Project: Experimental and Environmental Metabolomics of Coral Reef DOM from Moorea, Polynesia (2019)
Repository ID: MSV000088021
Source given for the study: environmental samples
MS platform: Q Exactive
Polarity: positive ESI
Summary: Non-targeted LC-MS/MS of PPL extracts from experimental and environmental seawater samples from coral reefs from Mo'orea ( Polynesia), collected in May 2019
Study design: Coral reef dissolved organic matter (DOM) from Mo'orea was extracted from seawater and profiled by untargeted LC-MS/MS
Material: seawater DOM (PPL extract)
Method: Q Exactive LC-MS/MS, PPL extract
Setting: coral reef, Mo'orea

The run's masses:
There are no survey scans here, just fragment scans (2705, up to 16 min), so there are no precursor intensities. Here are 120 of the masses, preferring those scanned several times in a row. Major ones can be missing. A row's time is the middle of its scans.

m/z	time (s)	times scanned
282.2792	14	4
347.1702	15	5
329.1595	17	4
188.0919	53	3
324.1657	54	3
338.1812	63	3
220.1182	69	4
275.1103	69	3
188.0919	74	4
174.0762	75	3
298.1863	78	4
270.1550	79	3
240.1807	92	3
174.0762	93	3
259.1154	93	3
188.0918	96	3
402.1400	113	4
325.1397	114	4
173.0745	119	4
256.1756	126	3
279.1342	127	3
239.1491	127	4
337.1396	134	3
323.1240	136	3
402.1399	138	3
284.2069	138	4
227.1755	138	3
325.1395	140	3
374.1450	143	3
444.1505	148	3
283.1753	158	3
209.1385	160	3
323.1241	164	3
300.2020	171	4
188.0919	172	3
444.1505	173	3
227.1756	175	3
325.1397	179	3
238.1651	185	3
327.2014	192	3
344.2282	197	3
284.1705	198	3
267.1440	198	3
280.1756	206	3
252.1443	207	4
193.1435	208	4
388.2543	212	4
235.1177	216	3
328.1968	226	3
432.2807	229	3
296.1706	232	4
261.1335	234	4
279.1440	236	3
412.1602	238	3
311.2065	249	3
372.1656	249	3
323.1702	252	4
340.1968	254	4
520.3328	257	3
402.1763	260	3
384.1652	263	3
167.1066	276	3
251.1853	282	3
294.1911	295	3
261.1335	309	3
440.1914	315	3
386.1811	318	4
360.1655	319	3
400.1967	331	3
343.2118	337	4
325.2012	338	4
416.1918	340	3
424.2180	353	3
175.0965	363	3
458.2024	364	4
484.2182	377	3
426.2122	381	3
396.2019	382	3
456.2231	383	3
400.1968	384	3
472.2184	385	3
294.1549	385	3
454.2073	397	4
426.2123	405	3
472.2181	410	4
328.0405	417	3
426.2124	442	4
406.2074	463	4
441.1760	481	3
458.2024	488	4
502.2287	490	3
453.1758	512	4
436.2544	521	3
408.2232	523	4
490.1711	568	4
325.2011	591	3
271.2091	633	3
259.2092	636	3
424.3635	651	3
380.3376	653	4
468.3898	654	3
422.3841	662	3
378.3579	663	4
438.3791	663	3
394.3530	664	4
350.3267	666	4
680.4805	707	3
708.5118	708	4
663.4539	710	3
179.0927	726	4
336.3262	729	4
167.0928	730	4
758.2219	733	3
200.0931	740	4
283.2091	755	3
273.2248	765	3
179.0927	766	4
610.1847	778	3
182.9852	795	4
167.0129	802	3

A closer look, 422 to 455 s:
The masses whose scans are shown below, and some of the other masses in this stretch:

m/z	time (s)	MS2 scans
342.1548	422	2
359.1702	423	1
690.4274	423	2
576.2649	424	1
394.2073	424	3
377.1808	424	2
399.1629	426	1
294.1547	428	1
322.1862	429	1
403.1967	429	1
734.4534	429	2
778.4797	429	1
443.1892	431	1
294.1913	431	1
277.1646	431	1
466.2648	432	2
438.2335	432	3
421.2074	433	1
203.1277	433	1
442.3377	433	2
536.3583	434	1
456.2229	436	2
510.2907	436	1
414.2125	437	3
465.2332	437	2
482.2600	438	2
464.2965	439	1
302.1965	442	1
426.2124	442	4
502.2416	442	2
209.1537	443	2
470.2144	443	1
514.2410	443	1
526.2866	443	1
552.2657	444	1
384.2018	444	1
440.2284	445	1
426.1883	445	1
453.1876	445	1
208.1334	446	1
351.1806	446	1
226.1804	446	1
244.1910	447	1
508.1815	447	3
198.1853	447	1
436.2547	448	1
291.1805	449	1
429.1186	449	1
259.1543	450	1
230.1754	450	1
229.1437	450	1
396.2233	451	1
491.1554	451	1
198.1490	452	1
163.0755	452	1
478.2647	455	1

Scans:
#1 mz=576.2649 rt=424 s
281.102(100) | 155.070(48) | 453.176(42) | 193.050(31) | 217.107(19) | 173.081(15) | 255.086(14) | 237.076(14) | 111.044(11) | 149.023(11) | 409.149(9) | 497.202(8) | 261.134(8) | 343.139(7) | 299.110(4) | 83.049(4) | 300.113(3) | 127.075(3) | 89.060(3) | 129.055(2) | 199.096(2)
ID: Tentative composition C26H42NO13+.
Annotated peaks:
  497.202 C24H33O11+
  343.139 C16H23O8+
  281.102 C14H17O6+
  261.134 C12H21O6+
  255.086 C12H15O6+
  237.076 C12H13O5+
  217.107 C10H17O5+
  193.050 C10H9O4+
  173.081 C8H13O4+
  155.070 C8H11O3+
  149.023 C8H5O3+
  111.044 C6H7O2+

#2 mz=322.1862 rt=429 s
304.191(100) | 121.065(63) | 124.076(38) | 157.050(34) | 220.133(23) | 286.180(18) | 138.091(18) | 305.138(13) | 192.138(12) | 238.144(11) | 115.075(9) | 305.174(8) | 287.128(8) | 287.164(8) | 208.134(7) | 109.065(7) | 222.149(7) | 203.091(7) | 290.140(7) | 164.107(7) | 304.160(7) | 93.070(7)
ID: Composition C14H28NO7+; not identified further. A better scan would help confirm this.
Annotated peaks:
  238.144 C13H20NO3+
  222.149 C13H20NO2+
  220.133 C13H18NO2+
  208.134 C12H18NO2+
  203.091 C9H15O5+
  192.138 C12H18NO+
  164.107 C10H14NO+
  157.050 C7H9O4+
  121.065 C8H9O+
  115.075 C6H11O2+
  109.065 C7H9O+
  93.070 C7H9+

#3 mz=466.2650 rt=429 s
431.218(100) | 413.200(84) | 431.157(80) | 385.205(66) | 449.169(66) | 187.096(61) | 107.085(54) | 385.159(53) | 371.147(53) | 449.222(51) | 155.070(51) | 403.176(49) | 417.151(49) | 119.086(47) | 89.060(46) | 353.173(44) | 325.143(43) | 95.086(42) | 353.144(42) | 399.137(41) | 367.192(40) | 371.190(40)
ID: Composition C21H40NO10+; not identified further. A better scan would help confirm this.

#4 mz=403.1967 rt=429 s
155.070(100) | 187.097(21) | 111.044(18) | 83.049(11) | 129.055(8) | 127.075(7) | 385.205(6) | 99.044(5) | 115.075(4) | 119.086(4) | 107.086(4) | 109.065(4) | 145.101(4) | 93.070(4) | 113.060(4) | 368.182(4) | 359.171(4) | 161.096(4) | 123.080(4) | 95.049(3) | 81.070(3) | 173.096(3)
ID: Composition C19H31O9+; not identified further. Another ion of the same compound would help confirm this.
Annotated peaks:
  187.097 C9H15O4+
  155.070 C8H11O3+
  129.055 C6H9O3+
  127.075 C7H11O2+
  119.086 C9H11+
  115.075 C6H11O2+
  111.044 C6H7O2+
  109.065 C7H9O+
  107.086 C8H11+
  99.044 C5H7O2+
  83.049 C5H7O+

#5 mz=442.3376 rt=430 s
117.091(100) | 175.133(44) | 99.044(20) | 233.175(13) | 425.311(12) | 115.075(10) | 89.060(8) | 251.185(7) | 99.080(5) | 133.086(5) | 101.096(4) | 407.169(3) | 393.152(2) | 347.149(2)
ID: [M+NH4]+ of C21H44O8, probably PPG (7), CC(O)COC(C)COC(C)COC(C)COC(C)COC(C)COC(C)CO. Likely class: Organooxygen compounds.
Annotated peaks:
  425.311 C21H45O8+ loss of NH3
  251.185 C12H27O5+
  233.175 C12H25O4+
  175.133 C9H19O3+
  133.086 C6H13O3+
  117.091 C6H13O2+
  115.075 C6H11O2+
  99.080 C6H11O+
  99.044 C5H7O2+
  89.060 C4H9O2+ (piece *COC(C)CO)
Ranked candidates for C21H44O8 [M+NH4]+:
  73% PPG (7), CC(O)COC(C)COC(C)COC(C)COC(C)COC(C)COC(C)CO
  4% CC(O)COCC(C)OCC(C)OCC(C)OCC(C)OCC(C)OCC(C)O
  23% something else

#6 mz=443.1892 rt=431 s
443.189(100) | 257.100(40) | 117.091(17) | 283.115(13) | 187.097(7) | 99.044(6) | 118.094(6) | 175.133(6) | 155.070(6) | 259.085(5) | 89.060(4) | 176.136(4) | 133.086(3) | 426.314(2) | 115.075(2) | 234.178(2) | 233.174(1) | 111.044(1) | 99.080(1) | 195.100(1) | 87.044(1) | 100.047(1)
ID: Likely formula C19H32O10 ([M+Na]+, ion C19H32NaO10+).
Annotated peaks:
  443.189 C19H32NaO10+ precursor
  283.115 C12H20NaO6+
  257.100 C10H18NaO6+
  187.097 C9H15O4+
  175.133 C9H19O3+
  155.070 C8H11O3+
  133.086 C6H13O3+
  117.091 C6H13O2+
  115.075 C6H11O2+
  99.044 C5H7O2+
  89.060 C4H9O2+

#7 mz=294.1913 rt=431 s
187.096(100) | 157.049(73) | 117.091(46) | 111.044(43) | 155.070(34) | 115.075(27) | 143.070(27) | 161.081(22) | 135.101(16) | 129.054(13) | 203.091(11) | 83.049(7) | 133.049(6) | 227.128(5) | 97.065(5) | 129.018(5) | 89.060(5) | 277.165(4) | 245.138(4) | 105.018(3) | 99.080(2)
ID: Likely formula C13H24O6 ([M+NH4]+, ion C13H28NO6+).
Annotated peaks:
  227.128 C12H19O4+
  161.081 C7H13O4+
  157.049 C7H9O4+
  155.070 C8H11O3+
  143.070 C7H11O3+
  135.101 C6H15O3+
  133.049 C5H9O4+
  129.054 C6H9O3+
  129.018 C5H5O4+
  117.091 C6H13O2+
  115.075 C6H11O2+
  111.044 C6H7O2+
  97.065 C6H9O+
  89.060 C4H9O2+
  83.049 C5H7O+

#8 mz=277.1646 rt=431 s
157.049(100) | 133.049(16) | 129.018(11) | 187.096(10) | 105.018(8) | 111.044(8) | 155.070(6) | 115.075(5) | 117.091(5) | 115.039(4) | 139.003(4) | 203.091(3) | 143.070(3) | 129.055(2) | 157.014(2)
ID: Comes out with scan 7, and together they fit one molecule, C13H24O6, as [M+NH4]+ there and [M+H]+ here. The ion is then C13H25O6+.

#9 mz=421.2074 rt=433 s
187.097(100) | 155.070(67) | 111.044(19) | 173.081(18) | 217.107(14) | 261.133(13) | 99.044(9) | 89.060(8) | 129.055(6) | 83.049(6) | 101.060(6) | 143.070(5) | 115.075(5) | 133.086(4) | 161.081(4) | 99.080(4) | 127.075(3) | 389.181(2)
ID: Comes out with scan 6, and together they fit one molecule, C19H32O10, as [M+Na]+ there and [M+H]+ here. So this ion is probably C19H33O10+.
Annotated peaks:
  261.133 C12H21O6+
  217.107 C10H17O5+
  187.097 C9H15O4+
  173.081 C8H13O4+
  155.070 C8H11O3+
  143.070 C7H11O3+
  133.086 C6H13O3+
  129.055 C6H9O3+
  115.075 C6H11O2+
  111.044 C6H7O2+
  101.060 C5H9O2+
  99.044 C5H7O2+
  89.060 C4H9O2+
  83.049 C5H7O+
Ranked candidates for C19H32O10 [M+H]+:
  13% COC(=O)CCCCC(=O)OCCOCCOC(=O)CCCCC(=O)OCCO (in silico)
  87% something else

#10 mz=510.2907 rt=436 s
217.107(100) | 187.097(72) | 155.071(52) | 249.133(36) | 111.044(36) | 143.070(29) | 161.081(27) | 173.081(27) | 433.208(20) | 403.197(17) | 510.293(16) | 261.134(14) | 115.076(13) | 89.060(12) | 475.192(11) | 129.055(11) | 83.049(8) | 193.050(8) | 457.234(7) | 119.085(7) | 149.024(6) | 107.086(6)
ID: Likely formula C23H40O11 ([M+NH4]+, ion C23H44NO11+).
Annotated peaks:
  510.293 C23H44NO11+ precursor
  433.208 C20H33O10+
  261.134 C12H21O6+
  249.133 C11H21O6+
  217.107 C10H17O5+
  193.050 C10H9O4+
  187.097 C9H15O4+
  173.081 C8H13O4+
  161.081 C7H13O4+
  155.071 C8H11O3+
  149.024 C8H5O3+
  143.070 C7H11O3+
  129.055 C6H9O3+
  119.085 C9H11+
  115.076 C6H11O2+
  111.044 C6H7O2+
  107.086 C8H11+
  89.060 C4H9O2+
  83.049 C5H7O+

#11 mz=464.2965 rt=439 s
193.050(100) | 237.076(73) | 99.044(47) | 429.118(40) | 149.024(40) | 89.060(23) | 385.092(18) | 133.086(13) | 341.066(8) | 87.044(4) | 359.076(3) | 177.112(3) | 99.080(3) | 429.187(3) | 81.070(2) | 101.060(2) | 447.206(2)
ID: Fragments with one fitting formula: 133.086 C6H13O3+, 99.044 C5H7O2+, 89.060 C4H9O2+. Often a marker: 89.060 (polyethylene glycol unit); isomers are possible.

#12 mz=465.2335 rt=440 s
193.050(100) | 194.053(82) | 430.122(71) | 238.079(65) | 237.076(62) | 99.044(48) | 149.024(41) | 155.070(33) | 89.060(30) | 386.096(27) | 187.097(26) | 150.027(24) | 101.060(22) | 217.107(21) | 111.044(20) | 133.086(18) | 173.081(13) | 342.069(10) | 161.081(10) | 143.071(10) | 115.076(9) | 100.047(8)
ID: Tentative composition C21H37O11+.
Annotated peaks:
  237.076 C12H13O5+
  217.107 C10H17O5+
  193.050 C10H9O4+
  187.097 C9H15O4+
  173.081 C8H13O4+
  161.081 C7H13O4+
  155.070 C8H11O3+
  149.024 C8H5O3+
  143.071 C7H11O3+
  133.086 C6H13O3+
  115.076 C6H11O2+
  111.044 C6H7O2+
  101.060 C5H9O2+
  99.044 C5H7O2+
  89.060 C4H9O2+
Ranked candidates for C21H36O11 [M+H]+:
  10% C=CC(=O)OCCOCCOCCOCCOCCOCCOC(=O)CCCCC(=O)O
  90% something else

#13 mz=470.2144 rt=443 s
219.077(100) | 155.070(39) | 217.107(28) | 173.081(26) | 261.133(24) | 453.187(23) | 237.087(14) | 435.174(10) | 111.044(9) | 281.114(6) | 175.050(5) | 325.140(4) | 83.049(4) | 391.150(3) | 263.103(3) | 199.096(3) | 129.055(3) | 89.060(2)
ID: Ranked ion formulas (unconfirmed): C21H32N3O9+ 0.52; C22H36N3O4S2+ 0.46. Assuming C21H32N3O9+: fragments: 453.187 C21H29N2O9+, 281.114 C13H17N2O5+, 261.133 C12H21O6+, 237.087 C11H13N2O4+, 219.077 C11H11N2O3+, 217.107 C10H17O5+, 175.050 C9H7N2O2+, 173.081 C8H13O4+, 155.070 C8H11O3+, 111.044 C6H7O2+.

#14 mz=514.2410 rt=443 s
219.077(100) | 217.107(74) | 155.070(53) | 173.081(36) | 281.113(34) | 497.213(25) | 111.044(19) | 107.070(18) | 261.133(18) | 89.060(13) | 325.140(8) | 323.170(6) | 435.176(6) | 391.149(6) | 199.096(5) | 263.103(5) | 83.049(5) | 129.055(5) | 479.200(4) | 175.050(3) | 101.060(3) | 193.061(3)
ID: Tentative composition C23H36N3O10+.
Annotated peaks:
  497.213 C23H33N2O10+ loss of NH3
  435.176 C21H27N2O8+
  325.140 C15H21N2O6+
  323.170 C14H27O8+
  281.113 C13H17N2O5+
  263.103 C13H15N2O4+
  261.133 C12H21O6+
  219.077 C11H11N2O3+
  217.107 C10H17O5+
  199.096 C10H15O4+
  173.081 C8H13O4+
  155.070 C8H11O3+
  129.055 C6H9O3+
  111.044 C6H7O2+
  107.070 C4H11O3+
  89.060 C4H9O2+
  83.049 C5H7O+

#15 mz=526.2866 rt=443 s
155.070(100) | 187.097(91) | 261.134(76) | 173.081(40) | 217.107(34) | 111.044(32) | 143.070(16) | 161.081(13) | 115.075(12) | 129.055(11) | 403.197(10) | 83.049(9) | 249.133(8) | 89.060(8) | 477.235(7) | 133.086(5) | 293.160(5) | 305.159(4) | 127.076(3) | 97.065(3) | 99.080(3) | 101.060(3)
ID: Likely formula C23H40O12 ([M+NH4]+, ion C23H44NO12+).
Annotated peaks:
  477.235 C22H37O11+
  293.160 C13H25O7+
  261.134 C12H21O6+
  249.133 C11H21O6+
  217.107 C10H17O5+
  187.097 C9H15O4+
  173.081 C8H13O4+
  161.081 C7H13O4+
  155.070 C8H11O3+
  143.070 C7H11O3+
  133.086 C6H13O3+
  129.055 C6H9O3+
  115.075 C6H11O2+
  111.044 C6H7O2+
  89.060 C4H9O2+
  83.049 C5H7O+

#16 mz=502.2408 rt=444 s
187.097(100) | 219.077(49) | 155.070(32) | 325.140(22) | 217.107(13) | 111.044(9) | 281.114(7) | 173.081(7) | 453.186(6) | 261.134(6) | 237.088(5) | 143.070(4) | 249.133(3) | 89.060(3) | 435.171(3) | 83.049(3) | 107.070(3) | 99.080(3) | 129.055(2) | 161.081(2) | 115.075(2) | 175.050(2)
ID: Fragments with one fitting formula: 155.070 C8H11O3+, 111.044 C6H7O2+. Ranked ion formulas (unconfirmed): C22H36N3O10+ 0.12.

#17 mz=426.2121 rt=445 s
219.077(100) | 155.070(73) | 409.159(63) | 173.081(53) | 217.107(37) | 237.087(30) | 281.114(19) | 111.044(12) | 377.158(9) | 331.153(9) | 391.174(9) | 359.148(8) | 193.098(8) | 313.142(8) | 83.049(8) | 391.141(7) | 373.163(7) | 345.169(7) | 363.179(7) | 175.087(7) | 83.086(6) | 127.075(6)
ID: Likely formula C21H28O8 ([M+NH4]+, ion C21H32NO8+). Some main peaks are unassigned, so the spectrum may be mixed.

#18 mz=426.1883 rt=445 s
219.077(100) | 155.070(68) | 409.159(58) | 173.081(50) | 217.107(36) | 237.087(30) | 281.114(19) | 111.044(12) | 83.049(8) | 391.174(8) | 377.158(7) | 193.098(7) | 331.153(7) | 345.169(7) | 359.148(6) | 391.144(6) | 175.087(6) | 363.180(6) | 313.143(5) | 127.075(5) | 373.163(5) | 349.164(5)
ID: Tentative composition C19H28N3O8+.
Annotated peaks:
  281.114 C13H17N2O5+
  237.087 C11H13N2O4+
  219.077 C11H11N2O3+
  217.107 C10H17O5+
  193.098 C10H13N2O2+
  173.081 C8H13O4+
  155.070 C8H11O3+
  127.075 C7H11O2+
  111.044 C6H7O2+
  83.049 C5H7O+

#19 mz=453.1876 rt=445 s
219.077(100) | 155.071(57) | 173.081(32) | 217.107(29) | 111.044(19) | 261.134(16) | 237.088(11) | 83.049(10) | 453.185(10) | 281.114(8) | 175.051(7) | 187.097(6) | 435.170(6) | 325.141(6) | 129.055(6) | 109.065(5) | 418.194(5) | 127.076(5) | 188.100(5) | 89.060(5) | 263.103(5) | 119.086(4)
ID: Fragments with one fitting formula: 155.071 C8H11O3+, 129.055 C6H9O3+, 111.044 C6H7O2+, 109.065 C7H9O+, 83.049 C5H7O+. Ranked ion formulas (unconfirmed): C21H29N2O9+ 0.49.

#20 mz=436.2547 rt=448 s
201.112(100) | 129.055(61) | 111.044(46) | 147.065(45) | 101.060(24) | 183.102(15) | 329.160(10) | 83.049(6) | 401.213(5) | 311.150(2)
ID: Tentatively (AA-BD)2 linear, O=C(O)CCCCC(=O)OCCCCOC(=O)CCCCC(=O)OCCCCO (C20H34O9, [M+NH4]+). Likely class: Hydroxy acids and derivatives.
Annotated peaks:
  201.112 C10H17O4+
  183.102 C10H15O3+
  147.065 C6H11O4+
  129.055 C6H9O3+
  111.044 C6H7O2+
  101.060 C5H9O2+
  83.049 C5H7O+
Ranked candidates for C20H34O9 [M+NH4]+:
  63% (AA-BD)2 linear, O=C(O)CCCCC(=O)OCCCCOC(=O)CCCCC(=O)OCCCCO
  37% something else

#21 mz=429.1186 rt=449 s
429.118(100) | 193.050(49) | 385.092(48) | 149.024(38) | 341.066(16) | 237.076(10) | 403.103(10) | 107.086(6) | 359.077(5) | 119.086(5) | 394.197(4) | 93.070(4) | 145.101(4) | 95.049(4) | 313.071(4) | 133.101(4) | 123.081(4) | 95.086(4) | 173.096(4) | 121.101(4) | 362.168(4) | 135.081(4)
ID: Likely formula C22H20O9 ([M+H]+, ion C22H21O9+).
Annotated peaks:
  429.118 C22H21O9+ precursor
  403.103 C20H19O9+ loss of C2H2
  385.092 C20H17O8+ loss of C2H4O
  359.077 C18H15O8+ loss of C4H6O
  341.066 C18H13O7+ loss of C4H8O2
  313.071 C17H13O6+
  237.076 C12H13O5+
  193.050 C10H9O4+
  173.096 C12H13O+
  149.024 C8H5O3+
  145.101 C11H13+
  135.081 C9H11O+
  133.101 C10H13+
  123.081 C8H11O+
  121.101 C9H13+
  119.086 C9H11+
  107.086 C8H11+
  95.086 C7H11+
  95.049 C6H7O+
  93.070 C7H9+

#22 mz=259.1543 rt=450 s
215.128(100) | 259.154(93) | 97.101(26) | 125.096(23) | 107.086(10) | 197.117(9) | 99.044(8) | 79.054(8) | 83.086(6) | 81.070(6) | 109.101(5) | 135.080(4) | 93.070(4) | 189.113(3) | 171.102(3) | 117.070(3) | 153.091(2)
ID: [M+H]+ of C13H22O5; a weak lead is 1,4,7-trioxacyclohexadecane-8,16-dione, O=C1CCCCCCCC(=O)OCCOCCO1 or something close to it.
Annotated peaks:
  259.154 C13H23O5+ precursor
  215.128 C11H19O4+ loss of C2H4O
  197.117 C11H17O3+ loss of C2H6O2
  135.080 C9H11O+
  125.096 C8H13O+
  109.101 C8H13+
  107.086 C8H11+
  99.044 C5H7O2+
  97.101 C7H13+
  83.086 C6H11+
  81.070 C6H9+
  79.054 C6H7+
Ranked candidates:
  33% 1,4,7-trioxacyclohexadecane-8,16-dione, O=C1CCCCCCCC(=O)OCCOCCO1 as [M+H]+
  5% 9-[2-(2-hydroxyethoxy)ethoxy]-9-oxononanoic acid, O=C(O)CCCCCCCC(=O)OCCOCCO as [M+H-H2O]+
  4% bis(2-hydroxyethyl) nonanedioate, O=C(CCCCCCCC(=O)OCCO)OCCO as [M+H-H2O]+
  58% something else

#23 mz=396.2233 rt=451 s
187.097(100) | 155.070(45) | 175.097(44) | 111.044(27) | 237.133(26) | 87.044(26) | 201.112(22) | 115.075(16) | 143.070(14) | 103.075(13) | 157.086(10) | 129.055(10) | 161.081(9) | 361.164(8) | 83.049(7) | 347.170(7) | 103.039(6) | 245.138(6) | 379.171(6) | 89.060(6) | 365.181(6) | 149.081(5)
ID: Tentative composition C17H34NO9+.
Annotated peaks:
  365.181 C16H29O9+ loss of CH5N
  347.170 C16H27O8+
  245.138 C12H21O5+
  237.133 C10H21O6+
  201.112 C10H17O4+
  187.097 C9H15O4+
  175.097 C8H15O4+
  161.081 C7H13O4+
  157.086 C8H13O3+
  155.070 C8H11O3+
  149.081 C6H13O4+
  143.070 C7H11O3+
  129.055 C6H9O3+
  115.075 C6H11O2+
  111.044 C6H7O2+
  103.075 C5H11O2+
  103.039 C4H7O3+
  89.060 C4H9O2+
  87.044 C4H7O2+
  83.049 C5H7O+

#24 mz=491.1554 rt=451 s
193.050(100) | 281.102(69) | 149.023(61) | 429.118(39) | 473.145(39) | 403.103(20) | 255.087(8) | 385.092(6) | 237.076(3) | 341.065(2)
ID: [M+H]+ of C24H26O11; a weak lead is O=C(OCCO)c1ccc(C(=O)OCCOC(=O)c2ccc(C(=O)OCCOCCO)cc2)cc1 or something close to it. Likely class: Carboxylic acids and derivatives.
Annotated peaks:
  473.145 C24H25O10+ loss of H2O
  429.118 C22H21O9+ loss of C2H6O2
  403.103 C20H19O9+ loss of C4H8O2
  385.092 C20H17O8+
  281.102 C14H17O6+
  255.087 C12H15O6+
  193.050 C10H9O4+
  149.023 C8H5O3+
Ranked candidates for C24H26O11 [M+H]+:
  24% O=C(OCCO)c1ccc(C(=O)OCCOC(=O)c2ccc(C(=O)OCCOCCO)cc2)cc1
  76% something else

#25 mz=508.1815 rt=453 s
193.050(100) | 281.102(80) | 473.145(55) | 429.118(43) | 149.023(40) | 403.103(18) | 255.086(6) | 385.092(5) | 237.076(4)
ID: Comes out with scan 24, and the two masses fit one molecule, C24H26O11, as [M+H]+ there and [M+NH4]+ here. [M+NH4]+ of C24H26O11; a weak lead is O=C(OCCO)c1ccc(C(=O)OCCOC(=O)c2ccc(C(=O)OCCOCCO)cc2)cc1 or something close to it.
Annotated peaks:
  473.145 C24H25O10+ loss of H2O + NH3
  429.118 C22H21O9+
  403.103 C20H19O9+
  281.102 C14H17O6+
  255.086 C12H15O6+
  193.050 C10H9O4+
  149.023 C8H5O3+
Ranked candidates for C24H26O11 [M+NH4]+:
  14% O=C(OCCO)c1ccc(C(=O)OCCOC(=O)c2ccc(C(=O)OCCOCCO)cc2)cc1
  86% something else

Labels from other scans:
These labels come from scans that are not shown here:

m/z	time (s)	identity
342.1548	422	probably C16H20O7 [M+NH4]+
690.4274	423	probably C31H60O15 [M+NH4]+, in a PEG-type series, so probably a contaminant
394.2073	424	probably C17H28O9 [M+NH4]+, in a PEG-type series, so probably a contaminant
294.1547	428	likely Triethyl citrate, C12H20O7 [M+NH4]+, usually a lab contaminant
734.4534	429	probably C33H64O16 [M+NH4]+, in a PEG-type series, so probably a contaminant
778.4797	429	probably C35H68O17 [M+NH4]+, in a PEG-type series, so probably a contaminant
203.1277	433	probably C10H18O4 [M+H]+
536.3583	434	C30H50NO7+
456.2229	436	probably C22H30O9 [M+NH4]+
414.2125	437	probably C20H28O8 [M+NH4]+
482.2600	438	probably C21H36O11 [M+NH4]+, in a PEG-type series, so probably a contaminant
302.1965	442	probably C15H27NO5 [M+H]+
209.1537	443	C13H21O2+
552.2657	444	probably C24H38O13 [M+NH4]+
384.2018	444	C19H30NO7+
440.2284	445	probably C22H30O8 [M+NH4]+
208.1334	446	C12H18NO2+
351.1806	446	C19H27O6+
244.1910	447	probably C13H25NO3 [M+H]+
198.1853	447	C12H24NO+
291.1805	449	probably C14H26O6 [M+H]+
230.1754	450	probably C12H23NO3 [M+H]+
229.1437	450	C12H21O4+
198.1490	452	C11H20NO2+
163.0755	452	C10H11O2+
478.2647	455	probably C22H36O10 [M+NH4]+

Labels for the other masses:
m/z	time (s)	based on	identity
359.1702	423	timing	probably [M+H-H2O]+ of the molecule that gives 394.2073 (C17H28O9), in a PEG-type series, so probably a contaminant
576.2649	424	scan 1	tentatively C26H42NO13+
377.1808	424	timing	probably [M+H]+ of the molecule that gives 394.2073 (C17H28O9), in a PEG-type series, so probably a contaminant
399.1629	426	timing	probably [M+Na]+ of the molecule that gives 394.2073 (C17H28O9), in a PEG-type series, so probably a contaminant
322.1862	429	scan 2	probably C14H28NO7+
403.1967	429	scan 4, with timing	probably [M+H-H2O]+ of the molecule that gives 421.2074 (C19H32O10)
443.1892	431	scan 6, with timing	probably [M+Na]+ of the molecule that gives 421.2074 (C19H32O10)
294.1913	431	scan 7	probably C13H24O6 [M+NH4]+
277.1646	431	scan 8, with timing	probably [M+H]+ of the molecule that gives 294.1913 (C13H24O6)
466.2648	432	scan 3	probably C21H40NO10+
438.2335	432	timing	probably [M+NH4]+ of the molecule that gives 421.2074 (C19H32O10)
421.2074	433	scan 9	probably C19H32O10 [M+H]+
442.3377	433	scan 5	likely PPG (7), C21H44O8 [M+NH4]+, usually a lab contaminant
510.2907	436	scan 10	probably C23H40O11 [M+NH4]+
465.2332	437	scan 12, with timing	probably [M+H]+ of the molecule that gives 482.2600 (C21H36O11), in a PEG-type series, so probably a contaminant
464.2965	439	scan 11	no label
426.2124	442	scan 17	probably C21H28O8 [M+NH4]+ (the spectrum may be mixed)
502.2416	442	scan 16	no label
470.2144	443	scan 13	no label
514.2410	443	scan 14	tentatively C23H36N3O10+
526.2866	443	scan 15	probably C23H40O12 [M+NH4]+, in a PEG-type series, so probably a contaminant
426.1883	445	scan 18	tentatively C19H28N3O8+
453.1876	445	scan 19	no label
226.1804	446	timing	probably [M+H-H2O]+ of the molecule that gives 244.1910 (C13H25NO3)
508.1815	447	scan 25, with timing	probably [M+NH4]+ of the molecule that gives 491.1554 (C24H26O11), usually a lab contaminant
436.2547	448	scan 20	tentatively (AA-BD)2 linear, C20H34O9 [M+NH4]+, usually a lab contaminant
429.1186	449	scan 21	probably C22H20O9 [M+H]+
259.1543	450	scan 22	tentatively 1,4,7-trioxacyclohexadecane-8,16-dione or an isomer, C13H22O5 [M+H]+, usually a lab contaminant
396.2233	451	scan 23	tentatively C17H34NO9+
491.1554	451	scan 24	tentatively O=C(OCCO)c1ccc(C(=O)OCCOC(=O)c2ccc(C(=O)OCCOCCO)cc2)cc1 or an isomer, C24H26O11 [M+H]+, usually a lab contaminant

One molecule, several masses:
- At 424 s, 4 masses probably come from one molecule, C17H28O9, in a PEG-type series, so probably a contaminant: 394.2073 [M+NH4]+, 377.1808 [M+H]+, 399.1629 [M+Na]+ and 359.1702 [M+H-H2O]+.
- At 431 s, 2 masses probably come from one molecule, C13H24O6: 294.1913 [M+NH4]+ and 277.1646 [M+H]+.
- At 433 s, 4 masses probably come from one molecule, C19H32O10: 421.2074 [M+H]+, 443.1892 [M+Na]+, 438.2335 [M+NH4]+ and 403.1967 [M+H-H2O]+.
- At 438 s, 2 masses probably come from one molecule, C21H36O11, in a PEG-type series, so probably a contaminant: 482.2600 [M+NH4]+ and 465.2332 [M+H]+.
- At 447 s, 2 masses probably come from one molecule, C13H25NO3: 244.1910 [M+H]+ and 226.1804 [M+H-H2O]+.
- At 451 s, 2 masses probably come from one molecule, tentatively O=C(OCCO)c1ccc(C(=O)OCCOC(=O)c2ccc(C(=O)OCCOCCO)cc2)cc1 or an isomer (C24H26O11), usually a lab contaminant: 491.1554 [M+H]+ and 508.1815 [M+NH4]+.